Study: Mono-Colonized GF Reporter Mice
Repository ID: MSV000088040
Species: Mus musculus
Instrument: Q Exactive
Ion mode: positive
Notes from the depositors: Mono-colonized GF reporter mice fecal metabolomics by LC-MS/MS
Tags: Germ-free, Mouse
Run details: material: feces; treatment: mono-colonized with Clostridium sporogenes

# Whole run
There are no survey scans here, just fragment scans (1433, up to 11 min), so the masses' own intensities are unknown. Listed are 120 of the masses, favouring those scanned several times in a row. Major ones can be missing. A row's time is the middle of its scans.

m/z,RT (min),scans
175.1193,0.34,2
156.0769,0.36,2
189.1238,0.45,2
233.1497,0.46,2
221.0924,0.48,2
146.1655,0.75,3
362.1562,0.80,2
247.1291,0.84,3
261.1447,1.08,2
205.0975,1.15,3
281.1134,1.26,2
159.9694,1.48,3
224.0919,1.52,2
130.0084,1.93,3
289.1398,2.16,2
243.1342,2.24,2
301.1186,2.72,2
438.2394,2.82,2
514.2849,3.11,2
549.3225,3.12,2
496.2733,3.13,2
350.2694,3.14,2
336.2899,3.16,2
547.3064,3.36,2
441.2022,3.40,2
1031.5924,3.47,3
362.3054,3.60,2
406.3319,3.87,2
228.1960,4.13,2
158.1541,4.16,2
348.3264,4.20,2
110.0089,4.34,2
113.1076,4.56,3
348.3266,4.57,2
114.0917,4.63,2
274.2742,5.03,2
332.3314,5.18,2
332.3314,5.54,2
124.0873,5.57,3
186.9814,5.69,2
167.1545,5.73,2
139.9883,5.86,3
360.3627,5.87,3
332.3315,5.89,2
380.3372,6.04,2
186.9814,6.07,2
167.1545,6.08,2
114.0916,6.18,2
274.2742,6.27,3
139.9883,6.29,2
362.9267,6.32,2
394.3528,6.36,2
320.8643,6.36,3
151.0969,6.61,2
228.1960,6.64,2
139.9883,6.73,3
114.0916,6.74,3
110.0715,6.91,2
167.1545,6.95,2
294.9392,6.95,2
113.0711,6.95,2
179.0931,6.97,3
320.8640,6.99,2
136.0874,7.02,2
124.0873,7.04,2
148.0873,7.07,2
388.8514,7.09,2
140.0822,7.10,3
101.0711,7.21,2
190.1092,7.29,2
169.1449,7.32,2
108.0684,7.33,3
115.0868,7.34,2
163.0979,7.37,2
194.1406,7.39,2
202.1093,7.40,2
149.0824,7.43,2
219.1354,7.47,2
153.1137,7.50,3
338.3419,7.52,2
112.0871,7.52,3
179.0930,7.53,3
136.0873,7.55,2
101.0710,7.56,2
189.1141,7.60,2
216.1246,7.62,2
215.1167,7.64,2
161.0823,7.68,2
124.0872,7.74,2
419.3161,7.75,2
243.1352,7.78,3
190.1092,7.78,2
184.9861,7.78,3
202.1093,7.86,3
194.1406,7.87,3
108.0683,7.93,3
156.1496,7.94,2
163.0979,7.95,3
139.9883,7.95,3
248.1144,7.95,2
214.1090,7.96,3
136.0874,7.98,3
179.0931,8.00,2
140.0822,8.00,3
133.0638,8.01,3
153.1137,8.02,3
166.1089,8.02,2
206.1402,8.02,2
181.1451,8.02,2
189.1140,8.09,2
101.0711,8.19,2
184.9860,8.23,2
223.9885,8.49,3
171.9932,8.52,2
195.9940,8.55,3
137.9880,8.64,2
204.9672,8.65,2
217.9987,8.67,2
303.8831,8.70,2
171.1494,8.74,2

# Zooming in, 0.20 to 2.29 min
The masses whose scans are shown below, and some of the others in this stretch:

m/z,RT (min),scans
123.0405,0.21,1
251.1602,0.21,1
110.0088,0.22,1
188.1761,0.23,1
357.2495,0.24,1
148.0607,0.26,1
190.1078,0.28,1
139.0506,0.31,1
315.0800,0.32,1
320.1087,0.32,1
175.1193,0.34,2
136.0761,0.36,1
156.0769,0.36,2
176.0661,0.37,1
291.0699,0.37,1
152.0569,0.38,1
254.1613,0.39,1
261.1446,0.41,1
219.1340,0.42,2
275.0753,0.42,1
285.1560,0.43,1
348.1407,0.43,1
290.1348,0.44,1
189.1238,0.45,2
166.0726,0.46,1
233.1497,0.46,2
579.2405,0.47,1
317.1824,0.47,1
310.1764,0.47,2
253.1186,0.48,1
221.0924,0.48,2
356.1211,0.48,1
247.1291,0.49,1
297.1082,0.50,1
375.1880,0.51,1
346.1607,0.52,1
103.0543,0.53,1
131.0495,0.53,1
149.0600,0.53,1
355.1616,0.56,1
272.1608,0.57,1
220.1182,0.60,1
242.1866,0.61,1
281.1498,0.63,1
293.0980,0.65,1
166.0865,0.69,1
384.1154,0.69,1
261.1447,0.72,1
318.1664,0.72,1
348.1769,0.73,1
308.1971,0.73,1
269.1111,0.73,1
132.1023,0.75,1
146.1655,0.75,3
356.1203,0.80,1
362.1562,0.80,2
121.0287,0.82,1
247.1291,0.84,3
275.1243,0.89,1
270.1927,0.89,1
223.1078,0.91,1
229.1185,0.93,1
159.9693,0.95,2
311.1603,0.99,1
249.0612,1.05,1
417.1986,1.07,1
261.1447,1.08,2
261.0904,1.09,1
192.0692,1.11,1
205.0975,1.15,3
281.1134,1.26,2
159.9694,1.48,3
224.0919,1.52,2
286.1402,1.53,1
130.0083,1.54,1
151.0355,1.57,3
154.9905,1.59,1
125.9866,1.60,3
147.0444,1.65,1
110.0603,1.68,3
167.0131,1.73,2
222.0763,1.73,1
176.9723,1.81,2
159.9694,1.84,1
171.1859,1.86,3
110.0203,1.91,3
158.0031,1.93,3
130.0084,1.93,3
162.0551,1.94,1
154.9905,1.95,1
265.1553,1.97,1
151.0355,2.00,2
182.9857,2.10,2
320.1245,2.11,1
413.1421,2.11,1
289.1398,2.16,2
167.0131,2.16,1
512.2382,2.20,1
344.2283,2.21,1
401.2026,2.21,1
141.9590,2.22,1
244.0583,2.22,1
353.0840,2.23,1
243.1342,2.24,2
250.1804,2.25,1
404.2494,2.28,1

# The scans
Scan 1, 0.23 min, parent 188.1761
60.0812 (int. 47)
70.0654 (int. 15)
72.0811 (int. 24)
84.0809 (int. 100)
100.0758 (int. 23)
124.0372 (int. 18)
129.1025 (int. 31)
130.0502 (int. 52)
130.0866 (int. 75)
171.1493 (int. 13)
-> Composition C9H22N3O+; not identified further. Estimated probability 0.98.
Annotated peaks:
60.0812: C3H10N+
70.0654: C4H8N+
72.0811: C4H10N+
84.0809: C5H10N+
100.0758: C5H10NO+
129.1025: C6H13N2O+
171.1493: C9H19N2O+
Possible structures (probability):
N1-Acetylspermidine, CC(=O)NCCCNCCCCN as [M+H]+ (15%)
C[N+](C)(C)CC(=O)NCCCCN as [M]+ (in silico) (11%)
other (74%)

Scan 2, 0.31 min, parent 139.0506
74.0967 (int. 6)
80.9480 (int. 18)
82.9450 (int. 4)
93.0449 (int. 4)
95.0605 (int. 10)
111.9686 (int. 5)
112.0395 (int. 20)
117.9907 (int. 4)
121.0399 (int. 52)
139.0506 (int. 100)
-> Ion C6H7N2O2+, likely [M+H]+ of C6H6N2O2; structure open. Estimated probability 0.96.
Annotated peaks:
93.0449: C5H5N2+
95.0605: C5H7N2+
112.0395: C5H6NO2+
121.0399: C6H5N2O+
139.0506: C6H7N2O2+ precursor
Possible structures for C6H6N2O2 [M+H]+ (probability):
2-aminonicotinic acid, Nc1ncccc1C(=O)O (8%)
Urocanic acid, O=C(O)C=Cc1cnc[nH]1 (8%)
other (84%)

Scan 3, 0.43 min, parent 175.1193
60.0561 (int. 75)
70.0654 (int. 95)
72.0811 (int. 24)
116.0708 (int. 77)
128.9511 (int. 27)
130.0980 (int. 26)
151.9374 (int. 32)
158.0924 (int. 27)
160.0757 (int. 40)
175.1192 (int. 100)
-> Formula C6H14N4O2, ion [M+H]+. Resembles Arginine (NC(=N)NCCCC(N)C(=O)O) but not peak for peak; possibly an isomer. Belongs to Carboxylic acids and derivatives.
Annotated peaks:
70.0654: C4H8N+
72.0811: C4H10N+
116.0708: C5H10NO2+
130.0980: C5H12N3O+
158.0924: C6H12N3O2+
175.1192: C6H15N4O2+ precursor

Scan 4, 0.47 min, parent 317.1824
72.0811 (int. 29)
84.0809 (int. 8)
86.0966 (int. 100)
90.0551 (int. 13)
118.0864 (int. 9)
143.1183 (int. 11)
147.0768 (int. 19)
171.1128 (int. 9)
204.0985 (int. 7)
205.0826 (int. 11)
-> Ion C13H25N4O5+, likely [M+H]+ of C13H24N4O5; structure open. Estimated probability 0.95.
Annotated peaks:
72.0811: C4H10N+
84.0809: C5H10N+
86.0966: C5H12N+
90.0551: C3H8NO2+
118.0864: C5H12NO2+
143.1183: C7H15N2O+
147.0768: C5H11N2O3+
171.1128: C8H15N2O2+
204.0985: C7H14N3O4+
205.0826: C7H13N2O5+

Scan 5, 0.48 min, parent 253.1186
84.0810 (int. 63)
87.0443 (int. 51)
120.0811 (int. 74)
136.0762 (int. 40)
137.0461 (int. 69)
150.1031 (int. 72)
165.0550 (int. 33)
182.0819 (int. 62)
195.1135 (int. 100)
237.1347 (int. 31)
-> Ion C12H17N2O4+, likely [M+H]+ of C12H16N2O4; structure open. Estimated probability 0.94.
Annotated peaks:
84.0810: C5H10N+
87.0443: C4H7O2+
120.0811: C8H10N+
136.0762: C8H10NO+
165.0550: C9H9O3+
182.0819: C9H12NO3+
195.1135: C10H15N2O2+
Possible structures for C12H16N2O4 [M+H]+ (probability):
CC(N)C(=O)NC(Cc1ccc(O)cc1)C(=O)O (47%)
CNCC(=O)NC(Cc1ccc(O)cc1)C(=O)O (14%)
other (39%)

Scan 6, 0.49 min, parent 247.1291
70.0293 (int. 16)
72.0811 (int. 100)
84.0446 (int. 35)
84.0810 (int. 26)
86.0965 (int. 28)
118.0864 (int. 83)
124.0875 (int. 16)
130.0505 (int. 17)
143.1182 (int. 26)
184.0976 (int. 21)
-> Ion C10H19N2O5+, likely [M+H]+ of C10H18N2O5; structure open. Estimated probability 0.97. Likely class: Carboxylic acids and derivatives.
Annotated peaks:
70.0293: C3H4NO+
72.0811: C4H10N+
84.0446: C4H6NO+
84.0810: C5H10N+
86.0965: C5H12N+
118.0864: C5H12NO2+
130.0505: C5H8NO3+
143.1182: C7H15N2O+
184.0976: C9H14NO3+
Possible structures for C10H18N2O5 [M+H]+ (probability):
gamma-glutamylvaline, CC(C)C(NC(=O)CCC(N)C(=O)O)C(=O)O (26%)
2-amino-5-[[(1S)-1-carboxybutyl]amino]-5-oxopentanoic acid, CCCC(NC(=O)CCC(N)C(=O)O)C(=O)O (11%)
other (63%)

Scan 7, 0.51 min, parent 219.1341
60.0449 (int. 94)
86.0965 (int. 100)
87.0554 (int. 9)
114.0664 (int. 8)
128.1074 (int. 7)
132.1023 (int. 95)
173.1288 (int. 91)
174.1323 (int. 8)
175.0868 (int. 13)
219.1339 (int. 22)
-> Neutral formula C9H18N2O4 ([M+H]+); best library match Serylleucine, SMILES NC(CO)C(=O)NC(CC(C)C)C(=O)O. The isomer Ser-Ile (CCC(C)C(NC(=O)C(N)CO)C(=O)O) fits about as well. (Carboxylic acids and derivatives).
Annotated peaks:
60.0449: C2H6NO+
86.0965: C5H12N+
87.0554: C3H7N2O+
128.1074: C7H14NO+
132.1023: C6H14NO2+
173.1288: C8H17N2O2+
219.1339: C9H19N2O4+ precursor

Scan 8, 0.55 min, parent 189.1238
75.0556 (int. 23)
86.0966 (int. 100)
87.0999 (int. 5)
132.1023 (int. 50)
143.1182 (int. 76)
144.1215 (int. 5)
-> Composition C8H17N2O3+; not identified further. Estimated probability 1.00. Likely class: Carboxylic acids and derivatives.
Annotated peaks:
75.0556: C2H7N2O+
86.0966: C5H12N+
132.1023: C6H14NO2+
143.1182: C7H15N2O+

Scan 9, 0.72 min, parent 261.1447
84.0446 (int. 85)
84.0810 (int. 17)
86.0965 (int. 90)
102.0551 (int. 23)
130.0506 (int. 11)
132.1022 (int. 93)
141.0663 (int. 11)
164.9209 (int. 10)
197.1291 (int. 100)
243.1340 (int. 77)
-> Ion C11H21N2O5+, likely [M+H]+ of C11H20N2O5; structure open. Estimated probability 0.95. Likely class: Carboxylic acids and derivatives.
Annotated peaks:
84.0446: C4H6NO+
84.0810: C5H10N+
86.0965: C5H12N+
102.0551: C4H8NO2+
130.0506: C5H8NO3+
132.1022: C6H14NO2+
141.0663: C6H9N2O2+
197.1291: C10H17N2O2+
243.1340: C11H19N2O4+
Possible structures for C11H20N2O5 [M+H]+ (probability):
glutamylisoleucine, CCC(C)C(NC(=O)C(N)CCC(=O)O)C(=O)O (43%)
Glu-Leu, CC(C)CC(NC(=O)C(N)CCC(=O)O)C(=O)O (3%)
gamma-Glu-Ile, CCC(C)C(NC(=O)CCC(N)C(=O)O)C(=O)O (3%)
other (51%)

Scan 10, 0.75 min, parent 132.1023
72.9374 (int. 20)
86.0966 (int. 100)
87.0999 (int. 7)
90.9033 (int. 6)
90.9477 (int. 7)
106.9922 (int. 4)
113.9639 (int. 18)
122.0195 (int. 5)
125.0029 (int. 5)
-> Ion C6H14NO2+, likely [M+H]+ of C6H13NO2; structure open. Estimated probability 0.99. Likely class: Carboxylic acids and derivatives.
Annotated peaks:
86.0966: C5H12N+
Possible structures for C6H13NO2 [M+H]+ (probability):
Leucine, CC(C)CC(N)C(=O)O (29%)
Isoleucine, CCC(C)C(N)C(=O)O (12%)
Norleucine, CCCCC(N)C(=O)O (5%)
other (54%)

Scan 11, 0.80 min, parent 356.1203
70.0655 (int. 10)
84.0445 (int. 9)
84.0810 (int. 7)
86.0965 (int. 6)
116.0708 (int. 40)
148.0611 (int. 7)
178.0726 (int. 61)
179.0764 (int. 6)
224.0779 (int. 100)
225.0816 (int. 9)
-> Ion C13H18N5O7+, likely [M+H]+ of C13H17N5O7; structure open. Estimated probability 0.96. Likely class: Purine nucleosides.
Annotated peaks:
70.0655: C4H8N+
84.0445: C4H6NO+
84.0810: C5H10N+
86.0965: C5H12N+
116.0708: C5H10NO2+
178.0726: C7H8N5O+
224.0779: C8H10N5O3+
Possible structures for C13H17N5O7 [M+H]+ (probability):
CC(Nc1nc(O)c2ncn(C3OC(CO)C(O)C3O)c2n1)C(=O)O (39%)
CC(C(=O)O)C12N=CN(C3OC(CO)C(O)C3O)C1=NC(=N)NC2=O (4%)
other (57%)

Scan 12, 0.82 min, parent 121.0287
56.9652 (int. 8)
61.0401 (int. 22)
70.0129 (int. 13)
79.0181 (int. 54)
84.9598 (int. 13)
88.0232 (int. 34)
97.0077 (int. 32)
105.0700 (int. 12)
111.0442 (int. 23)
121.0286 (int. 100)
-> Tentatively Salicylic acid, O=C(O)c1ccccc1O (C7H6O3, [M+H-H2O]+).

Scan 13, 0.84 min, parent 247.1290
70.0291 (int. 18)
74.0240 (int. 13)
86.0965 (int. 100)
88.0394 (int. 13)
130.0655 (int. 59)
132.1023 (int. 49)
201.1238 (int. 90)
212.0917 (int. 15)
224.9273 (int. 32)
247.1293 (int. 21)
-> Ion C10H19N2O5+, likely [M+H]+ of C10H18N2O5; structure open. Estimated probability 0.94.
Annotated peaks:
70.0291: C3H4NO+
74.0240: C2H4NO2+
86.0965: C5H12N+
88.0394: C3H6NO2+
130.0655: C9H8N+
132.1023: C6H14NO2+
201.1238: C9H17N2O3+
212.0917: C10H14NO4+
247.1293: C10H19N2O5+ precursor
Possible structures for C10H18N2O5 [M+H]+ (probability):
beta-Aspartylleucine, CC(C)CC(NC(=O)CC(N)C(=O)O)C(=O)O (43%)
Asp-Ile, CCC(C)C(NC(=O)C(N)CC(=O)O)C(=O)O (3%)
other (54%)

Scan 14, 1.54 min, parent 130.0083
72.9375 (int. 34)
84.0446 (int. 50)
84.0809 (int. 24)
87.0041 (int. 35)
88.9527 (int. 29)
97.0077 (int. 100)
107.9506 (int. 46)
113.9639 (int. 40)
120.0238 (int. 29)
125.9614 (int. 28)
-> No confident formula. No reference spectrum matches.

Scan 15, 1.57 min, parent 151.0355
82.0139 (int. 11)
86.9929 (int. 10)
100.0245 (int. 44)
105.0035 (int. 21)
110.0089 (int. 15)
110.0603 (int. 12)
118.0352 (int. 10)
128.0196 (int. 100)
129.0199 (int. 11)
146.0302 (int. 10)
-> Likely magnesium adduct ion: MgC5H7N2O2+. Estimated probability 0.79.

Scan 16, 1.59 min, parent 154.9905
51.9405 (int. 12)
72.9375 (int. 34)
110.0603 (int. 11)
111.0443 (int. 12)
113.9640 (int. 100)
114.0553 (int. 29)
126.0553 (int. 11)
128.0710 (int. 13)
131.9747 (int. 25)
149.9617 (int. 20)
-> Likely iron adduct ion: FeC4H7N2O+. Estimated probability 0.97.

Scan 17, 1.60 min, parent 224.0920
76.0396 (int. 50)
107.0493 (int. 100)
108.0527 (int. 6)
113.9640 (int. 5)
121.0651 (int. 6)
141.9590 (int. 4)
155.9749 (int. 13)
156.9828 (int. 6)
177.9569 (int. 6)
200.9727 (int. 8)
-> [M+H]+ of C11H13NO4, probably 2-[3-(4-hydroxyphenyl)propanoylamino]acetic acid, O=C(O)CNC(=O)CCc1ccc(O)cc1. Estimated probability 0.74. Likely class: Carboxylic acids and derivatives.
Annotated peaks:
76.0396: C2H6NO2+
107.0493: C7H7O+ hydroxybenzyl
121.0651: C8H9O+ from *CCc1ccc(O)cc1
Possible structures for C11H13NO4 [M+H]+ (probability):
2-[3-(4-hydroxyphenyl)propanoylamino]acetic acid, O=C(O)CNC(=O)CCc1ccc(O)cc1 (74%)
other (26%)

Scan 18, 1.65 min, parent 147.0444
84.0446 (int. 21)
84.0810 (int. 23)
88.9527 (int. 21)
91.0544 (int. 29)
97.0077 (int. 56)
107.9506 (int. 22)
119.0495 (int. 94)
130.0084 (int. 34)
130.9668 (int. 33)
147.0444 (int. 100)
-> Neutral losses: CO to 119.0495. Small ions: 91.0544 C7H7+, 84.0810 C5H10N+, 84.0446 C4H6NO+. No confident formula. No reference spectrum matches.

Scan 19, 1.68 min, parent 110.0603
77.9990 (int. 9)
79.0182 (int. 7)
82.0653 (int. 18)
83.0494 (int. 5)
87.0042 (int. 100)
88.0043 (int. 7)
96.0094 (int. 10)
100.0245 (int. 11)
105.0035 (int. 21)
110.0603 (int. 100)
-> Ion formula probably C6H8NO+. This scan alone may not settle the call. Some main peaks are unassigned, so the spectrum may be mixed.

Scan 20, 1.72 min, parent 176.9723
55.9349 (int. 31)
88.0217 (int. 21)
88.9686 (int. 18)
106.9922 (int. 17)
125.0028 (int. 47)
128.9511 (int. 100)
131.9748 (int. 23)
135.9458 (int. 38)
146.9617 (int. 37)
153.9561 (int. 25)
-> Reads as inorganic or metal-containing ion. Estimated probability 0.80.

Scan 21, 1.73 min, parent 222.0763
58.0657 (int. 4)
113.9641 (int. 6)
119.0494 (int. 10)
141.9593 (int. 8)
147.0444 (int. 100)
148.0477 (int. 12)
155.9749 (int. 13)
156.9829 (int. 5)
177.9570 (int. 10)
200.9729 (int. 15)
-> Composition C11H12NO4+; not identified further. Estimated probability 1.00.
Annotated peaks:
58.0657: C3H8N+
119.0494: C8H7O+
147.0444: C9H7O2+

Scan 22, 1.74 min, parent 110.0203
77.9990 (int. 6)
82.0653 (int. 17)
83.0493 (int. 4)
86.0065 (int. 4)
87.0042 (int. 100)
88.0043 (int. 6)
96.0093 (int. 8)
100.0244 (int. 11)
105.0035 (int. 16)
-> Reads as inorganic or metal-containing ion. Estimated probability 0.91.

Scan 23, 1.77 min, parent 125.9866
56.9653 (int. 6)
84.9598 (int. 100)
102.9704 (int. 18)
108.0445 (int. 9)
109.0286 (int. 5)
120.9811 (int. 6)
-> Likely calcium adduct ion: CaC3H4NO2+. Estimated probability 0.65.

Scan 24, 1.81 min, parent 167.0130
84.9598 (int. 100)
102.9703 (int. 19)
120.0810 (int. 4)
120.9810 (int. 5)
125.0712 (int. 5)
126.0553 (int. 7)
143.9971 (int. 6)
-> Likely calcium adduct ion: CaC5H7N2O2+. Estimated probability 0.65.

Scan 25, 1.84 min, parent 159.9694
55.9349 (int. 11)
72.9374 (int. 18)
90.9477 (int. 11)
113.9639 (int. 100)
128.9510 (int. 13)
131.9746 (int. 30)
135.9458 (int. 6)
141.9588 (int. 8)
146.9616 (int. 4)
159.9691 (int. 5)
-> Reads as inorganic or metal-containing ion. Estimated probability 0.80.

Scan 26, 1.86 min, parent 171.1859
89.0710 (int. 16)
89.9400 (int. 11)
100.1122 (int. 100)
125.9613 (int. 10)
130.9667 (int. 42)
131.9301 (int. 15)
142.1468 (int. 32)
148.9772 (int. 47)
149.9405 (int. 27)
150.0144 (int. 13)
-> Composition C10H23N2+; not identified further. This scan alone may not settle the call. Some main peaks are unassigned, so the spectrum may be mixed.

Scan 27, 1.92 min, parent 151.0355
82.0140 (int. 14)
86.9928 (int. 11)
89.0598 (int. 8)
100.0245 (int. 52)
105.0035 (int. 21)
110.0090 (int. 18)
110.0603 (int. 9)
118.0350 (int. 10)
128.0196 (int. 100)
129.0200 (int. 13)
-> Likely magnesium adduct ion: MgC5H7N2O2+. Estimated probability 0.79.

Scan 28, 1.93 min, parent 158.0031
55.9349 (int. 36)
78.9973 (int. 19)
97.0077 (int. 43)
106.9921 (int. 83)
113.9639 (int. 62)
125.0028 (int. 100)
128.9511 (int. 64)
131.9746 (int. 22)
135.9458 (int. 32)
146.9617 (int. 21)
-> Likely iron adduct ion: FeC5H10O2+. This scan alone may not settle the call. Estimated probability 0.95.

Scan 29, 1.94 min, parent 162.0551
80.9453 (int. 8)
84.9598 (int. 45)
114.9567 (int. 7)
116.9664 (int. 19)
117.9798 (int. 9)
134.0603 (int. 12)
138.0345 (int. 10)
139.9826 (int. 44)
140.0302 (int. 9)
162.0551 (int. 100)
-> Likely magnesium adduct ion: MgC3H12N3OS+. Estimated probability 0.56.

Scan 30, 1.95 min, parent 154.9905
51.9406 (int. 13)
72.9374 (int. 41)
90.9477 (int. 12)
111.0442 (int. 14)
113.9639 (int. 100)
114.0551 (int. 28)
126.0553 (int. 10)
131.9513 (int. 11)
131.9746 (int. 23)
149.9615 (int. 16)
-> Likely iron adduct ion: FeC4H7N2O+. Estimated probability 0.97.

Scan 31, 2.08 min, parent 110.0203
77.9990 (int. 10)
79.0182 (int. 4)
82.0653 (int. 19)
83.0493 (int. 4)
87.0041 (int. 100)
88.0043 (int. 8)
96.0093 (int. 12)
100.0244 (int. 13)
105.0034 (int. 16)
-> Reads as inorganic or metal-containing ion. Estimated probability 0.91.

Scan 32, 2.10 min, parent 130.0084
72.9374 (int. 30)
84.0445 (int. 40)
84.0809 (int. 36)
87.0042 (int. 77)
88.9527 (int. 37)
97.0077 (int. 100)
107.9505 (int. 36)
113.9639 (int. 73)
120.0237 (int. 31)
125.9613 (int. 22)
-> No confident formula. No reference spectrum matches.

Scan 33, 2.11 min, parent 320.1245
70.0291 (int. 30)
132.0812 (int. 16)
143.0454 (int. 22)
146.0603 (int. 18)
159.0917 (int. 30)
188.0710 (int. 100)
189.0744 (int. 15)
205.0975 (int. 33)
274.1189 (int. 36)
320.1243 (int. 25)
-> [M+H]+ of C15H17N3O5; a weak lead is NC(CC(=O)NC(Cc1c[nH]c2ccccc12)C(=O)O)C(=O)O or something close to it. Estimated probability 0.52. Likely class: Carboxylic acids and derivatives.
Annotated peaks:
70.0291: C3H4NO+
132.0812: C9H10N+
143.0454: C5H7N2O3+
146.0603: C9H8NO+
159.0917: C10H11N2+
188.0710: C11H10NO2+
205.0975: C11H13N2O2+
274.1189: C14H16N3O3+
320.1243: C15H18N3O5+ precursor
Possible structures for C15H17N3O5 [M+H]+ (probability):
NC(CC(=O)NC(Cc1c[nH]c2ccccc12)C(=O)O)C(=O)O (40%)
aspartyltryptophan, NC(CC(=O)O)C(=O)NC(Cc1c[nH]c2ccccc12)C(=O)O (21%)
other (39%)

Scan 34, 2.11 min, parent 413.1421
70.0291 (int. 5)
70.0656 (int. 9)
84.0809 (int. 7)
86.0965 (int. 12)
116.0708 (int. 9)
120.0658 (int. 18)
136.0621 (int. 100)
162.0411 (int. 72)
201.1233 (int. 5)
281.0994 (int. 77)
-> [M+H]+ of C15H20N6O8, probably N6-Threonylcarbamoyladenosine, CC(O)C(NC(=O)Nc1ncnc2c1ncn2C1OC(CO)C(O)C1O)C(=O)O. Estimated probability 0.75. Likely class: Purine nucleosides.
Annotated peaks:
70.0291: C3H4NO+
70.0656: C4H8N+
84.0809: C5H10N+
86.0965: C5H12N+
116.0708: C5H10NO2+
120.0658: C4H10NO3+ from *NC(C(=O)O)C(C)O
136.0621: C5H6N5+ protonated adenine
162.0411: C6H4N5O+
201.1233: C9H17N2O3+
281.0994: C10H13N6O4+ from *n1cnc2c(NC(=O)NC(C(=O)O)C(C)O)ncnc21
Possible structures for C15H20N6O8 [M+H]+ (probability):
N6-Threonylcarbamoyladenosine, CC(O)C(NC(=O)Nc1ncnc2c1ncn2C1OC(CO)C(O)C1O)C(=O)O (75%)
other (25%)

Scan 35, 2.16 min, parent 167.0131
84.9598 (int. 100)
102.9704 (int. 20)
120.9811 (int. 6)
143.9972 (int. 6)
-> Reads as inorganic or metal-containing ion. Estimated probability 0.80.

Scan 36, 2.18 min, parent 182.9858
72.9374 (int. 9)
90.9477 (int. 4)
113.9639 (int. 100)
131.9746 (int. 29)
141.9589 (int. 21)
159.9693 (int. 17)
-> Reads as inorganic or metal-containing ion. Estimated probability 0.80.

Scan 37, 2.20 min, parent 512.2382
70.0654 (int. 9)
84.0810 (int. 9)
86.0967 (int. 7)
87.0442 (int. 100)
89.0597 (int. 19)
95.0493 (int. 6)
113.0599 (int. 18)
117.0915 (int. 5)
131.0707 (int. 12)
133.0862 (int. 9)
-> Small ions: 133.0862 C6H13O3+, 131.0707 C6H11O3+, 117.0915 C6H13O2+, 113.0599 C6H9O2+, 95.0493 C6H7O+, 89.0597 C4H9O2+, 87.0442 C4H7O2+, 86.0967 C5H12N+, 84.0810 C5H10N+, 70.0654 C4H8N+. No confident formula. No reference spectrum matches.

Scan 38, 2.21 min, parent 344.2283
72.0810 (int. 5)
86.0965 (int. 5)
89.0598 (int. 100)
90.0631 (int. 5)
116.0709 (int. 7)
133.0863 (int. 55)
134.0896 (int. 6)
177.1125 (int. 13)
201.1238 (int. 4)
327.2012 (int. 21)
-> [M+NH4]+ of C14H30O8: heptaethylene glycol, OCCOCCOCCOCCOCCOCCOCCO. Estimated probability 0.95. Likely class: Organooxygen compounds.
Annotated peaks:
89.0598: C4H9O2+ from *CCOCCO
133.0863: C6H13O3+ from *CCOCCOCCO
177.1125: C8H17O4+ from *CCOCCOCCOCCO
327.2012: C14H31O8+
Possible structures for C14H30O8 [M+NH4]+ (probability):
heptaethylene glycol, OCCOCCOCCOCCOCCOCCOCCO (95%)
other (5%)

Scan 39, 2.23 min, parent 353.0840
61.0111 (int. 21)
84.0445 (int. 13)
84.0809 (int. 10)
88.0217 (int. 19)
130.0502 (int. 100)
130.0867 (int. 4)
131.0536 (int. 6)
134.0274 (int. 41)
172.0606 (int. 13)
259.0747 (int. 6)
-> Ion C12H21N2O6S2+, likely [M+H]+ of C12H20N2O6S2; structure open. Estimated probability 0.98. Likely class: Carboxylic acids and derivatives.
Annotated peaks:
61.0111: C2H5S+
84.0445: C4H6NO+
84.0809: C5H10N+
88.0217: C3H6NS+
130.0502: C5H8NO3+
130.0867: C6H12NO2+
134.0274: C4H8NO2S+
172.0606: C7H10NO4+
259.0747: C10H15N2O4S+
Possible structures for C12H20N2O6S2 [M+H]+ (probability):
CSCSCC(NC(=O)CCC(NC(C)=O)C(=O)O)C(=O)O (in silico) (17%)
other (83%)

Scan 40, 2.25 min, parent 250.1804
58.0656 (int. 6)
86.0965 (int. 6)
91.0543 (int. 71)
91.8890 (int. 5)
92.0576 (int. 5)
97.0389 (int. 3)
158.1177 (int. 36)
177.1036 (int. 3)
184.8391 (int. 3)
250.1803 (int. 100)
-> Ion C15H24NO2+, likely [M]+ of C15H24NO2; structure open. Estimated probability 0.89. Likely class: Benzene and substituted derivatives.
Annotated peaks:
58.0656: C3H8N+
86.0965: C5H12N+
91.0543: C7H7+
158.1177: C8H16NO2+
250.1803: C15H24NO2+ precursor
Possible structures for C15H24NO2 [M]+ (probability):
C[N+](C)(CCCCCC(=O)O)Cc1ccccc1 (in silico) (23%)
other (77%)

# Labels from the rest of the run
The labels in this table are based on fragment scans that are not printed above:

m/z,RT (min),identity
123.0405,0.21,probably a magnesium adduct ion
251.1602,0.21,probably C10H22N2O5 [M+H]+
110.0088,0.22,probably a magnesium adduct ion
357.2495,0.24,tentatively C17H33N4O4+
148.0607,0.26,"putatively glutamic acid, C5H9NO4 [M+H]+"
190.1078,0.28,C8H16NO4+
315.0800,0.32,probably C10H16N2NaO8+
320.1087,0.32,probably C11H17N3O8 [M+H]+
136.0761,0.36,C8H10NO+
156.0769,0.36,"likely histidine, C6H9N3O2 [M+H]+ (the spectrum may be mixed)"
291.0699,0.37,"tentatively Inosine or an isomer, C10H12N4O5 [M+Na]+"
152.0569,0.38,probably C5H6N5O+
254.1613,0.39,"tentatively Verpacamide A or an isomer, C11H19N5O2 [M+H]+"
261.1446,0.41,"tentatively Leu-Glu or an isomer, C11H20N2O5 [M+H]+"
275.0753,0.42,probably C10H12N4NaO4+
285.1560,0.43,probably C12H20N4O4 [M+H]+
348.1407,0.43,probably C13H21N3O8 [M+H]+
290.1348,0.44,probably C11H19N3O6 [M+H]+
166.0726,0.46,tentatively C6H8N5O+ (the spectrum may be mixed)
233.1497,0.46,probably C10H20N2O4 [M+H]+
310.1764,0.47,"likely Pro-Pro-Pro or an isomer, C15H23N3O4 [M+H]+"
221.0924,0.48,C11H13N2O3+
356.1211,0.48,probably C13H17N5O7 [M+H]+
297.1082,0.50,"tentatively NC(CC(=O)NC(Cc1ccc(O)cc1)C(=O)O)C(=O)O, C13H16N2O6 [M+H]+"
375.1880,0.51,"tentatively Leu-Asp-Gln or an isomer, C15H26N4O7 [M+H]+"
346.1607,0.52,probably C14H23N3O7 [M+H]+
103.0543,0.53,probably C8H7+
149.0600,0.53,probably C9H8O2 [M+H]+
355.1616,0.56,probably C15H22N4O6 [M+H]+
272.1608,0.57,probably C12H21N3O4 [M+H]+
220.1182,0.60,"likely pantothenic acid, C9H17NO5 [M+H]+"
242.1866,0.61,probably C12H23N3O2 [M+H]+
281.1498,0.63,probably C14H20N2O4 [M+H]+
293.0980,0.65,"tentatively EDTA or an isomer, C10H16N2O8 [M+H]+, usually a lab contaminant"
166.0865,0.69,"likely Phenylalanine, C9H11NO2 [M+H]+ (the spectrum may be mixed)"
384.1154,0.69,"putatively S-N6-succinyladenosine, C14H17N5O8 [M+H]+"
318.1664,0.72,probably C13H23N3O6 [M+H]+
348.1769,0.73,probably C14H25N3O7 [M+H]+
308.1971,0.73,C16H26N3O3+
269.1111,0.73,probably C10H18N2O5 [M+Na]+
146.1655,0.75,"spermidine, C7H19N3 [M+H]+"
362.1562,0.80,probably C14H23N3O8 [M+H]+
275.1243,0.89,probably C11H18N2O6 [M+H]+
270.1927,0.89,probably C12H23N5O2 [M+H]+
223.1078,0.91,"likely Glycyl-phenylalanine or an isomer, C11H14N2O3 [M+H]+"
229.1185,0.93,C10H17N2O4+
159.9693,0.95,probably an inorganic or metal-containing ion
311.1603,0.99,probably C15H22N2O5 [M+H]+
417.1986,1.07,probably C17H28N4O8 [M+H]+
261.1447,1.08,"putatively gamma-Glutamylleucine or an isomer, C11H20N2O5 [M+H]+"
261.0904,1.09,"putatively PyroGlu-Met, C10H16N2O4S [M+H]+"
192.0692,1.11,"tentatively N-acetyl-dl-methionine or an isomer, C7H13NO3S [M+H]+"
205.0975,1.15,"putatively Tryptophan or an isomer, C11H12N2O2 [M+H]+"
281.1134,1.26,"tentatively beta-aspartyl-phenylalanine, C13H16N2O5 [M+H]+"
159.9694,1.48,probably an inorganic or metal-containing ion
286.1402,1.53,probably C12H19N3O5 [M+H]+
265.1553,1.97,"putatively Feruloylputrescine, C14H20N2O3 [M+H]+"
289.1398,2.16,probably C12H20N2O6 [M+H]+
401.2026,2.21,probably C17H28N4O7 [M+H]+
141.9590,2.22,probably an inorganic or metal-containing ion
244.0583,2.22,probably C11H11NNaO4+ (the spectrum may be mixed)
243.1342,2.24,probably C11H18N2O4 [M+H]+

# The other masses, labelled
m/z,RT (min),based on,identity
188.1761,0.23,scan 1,C9H22N3O+
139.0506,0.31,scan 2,probably C6H6N2O2 [M+H]+
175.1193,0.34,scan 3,"tentatively Arginine or an isomer, C6H14N4O2 [M+H]+"
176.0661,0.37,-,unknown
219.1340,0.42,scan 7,"putatively Serylleucine or an isomer, C9H18N2O4 [M+H]+"
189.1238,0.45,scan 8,C8H17N2O3+
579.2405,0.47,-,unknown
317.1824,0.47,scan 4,probably C13H24N4O5 [M+H]+
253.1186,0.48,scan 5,probably C12H16N2O4 [M+H]+
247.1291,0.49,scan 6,probably C10H18N2O5 [M+H]+
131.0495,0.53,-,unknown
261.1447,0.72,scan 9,probably C11H20N2O5 [M+H]+
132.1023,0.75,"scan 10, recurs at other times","probably C6H13NO2 [M+H]+ (perhaps background, or a peak's tail)"
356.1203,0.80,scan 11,probably C13H17N5O7 [M+H]+
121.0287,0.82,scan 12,"tentatively Salicylic acid, C7H6O3 [M+H-H2O]+"
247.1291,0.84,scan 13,probably C10H18N2O5 [M+H]+
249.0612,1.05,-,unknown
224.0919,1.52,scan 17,"likely 2-[3-(4-hydroxyphenyl)propanoylamino]acetic acid, C11H13NO4 [M+H]+"
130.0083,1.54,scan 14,unknown
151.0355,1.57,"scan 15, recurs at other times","probably a magnesium adduct ion (perhaps background, or a peak's tail)"
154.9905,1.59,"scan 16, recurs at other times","probably an iron adduct ion (perhaps background, or a peak's tail)"
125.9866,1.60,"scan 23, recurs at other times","probably a calcium adduct ion (perhaps background, or a peak's tail)"
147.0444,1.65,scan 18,unknown
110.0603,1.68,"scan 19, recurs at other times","tentatively C6H8NO+ (the spectrum may be mixed) (perhaps background, or a peak's tail)"
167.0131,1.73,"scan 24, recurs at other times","probably a calcium adduct ion (perhaps background, or a peak's tail)"
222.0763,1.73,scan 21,C11H12NO4+
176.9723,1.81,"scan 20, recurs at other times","probably an inorganic or metal-containing ion (perhaps background, or a peak's tail)"
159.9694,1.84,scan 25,probably an inorganic or metal-containing ion
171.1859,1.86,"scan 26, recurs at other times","probably C10H23N2+ (the spectrum may be mixed) (perhaps background, or a peak's tail)"
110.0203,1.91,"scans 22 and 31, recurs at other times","probably an inorganic or metal-containing ion (perhaps background, or a peak's tail)"
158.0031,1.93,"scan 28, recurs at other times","probably an iron adduct ion (perhaps background, or a peak's tail)"
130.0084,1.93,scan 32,unknown
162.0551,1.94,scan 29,probably a magnesium adduct ion
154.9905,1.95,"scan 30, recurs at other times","probably an iron adduct ion (perhaps background, or a peak's tail)"
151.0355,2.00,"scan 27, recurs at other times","probably a magnesium adduct ion (perhaps background, or a peak's tail)"
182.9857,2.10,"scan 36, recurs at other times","probably an inorganic or metal-containing ion (perhaps background, or a peak's tail)"
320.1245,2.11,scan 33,"tentatively NC(CC(=O)NC(Cc1c[nH]c2ccccc12)C(=O)O)C(=O)O or an isomer, C15H17N3O5 [M+H]+"
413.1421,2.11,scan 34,"likely N6-Threonylcarbamoyladenosine, C15H20N6O8 [M+H]+"
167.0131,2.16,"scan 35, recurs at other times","probably an inorganic or metal-containing ion (perhaps background, or a peak's tail)"
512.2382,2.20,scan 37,unknown
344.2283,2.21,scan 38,"heptaethylene glycol, C14H30O8 [M+NH4]+, usually a lab contaminant"
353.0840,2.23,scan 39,probably C12H20N2O6S2 [M+H]+
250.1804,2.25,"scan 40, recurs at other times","probably C15H24NO2 [M]+ (perhaps background, or a peak's tail)"
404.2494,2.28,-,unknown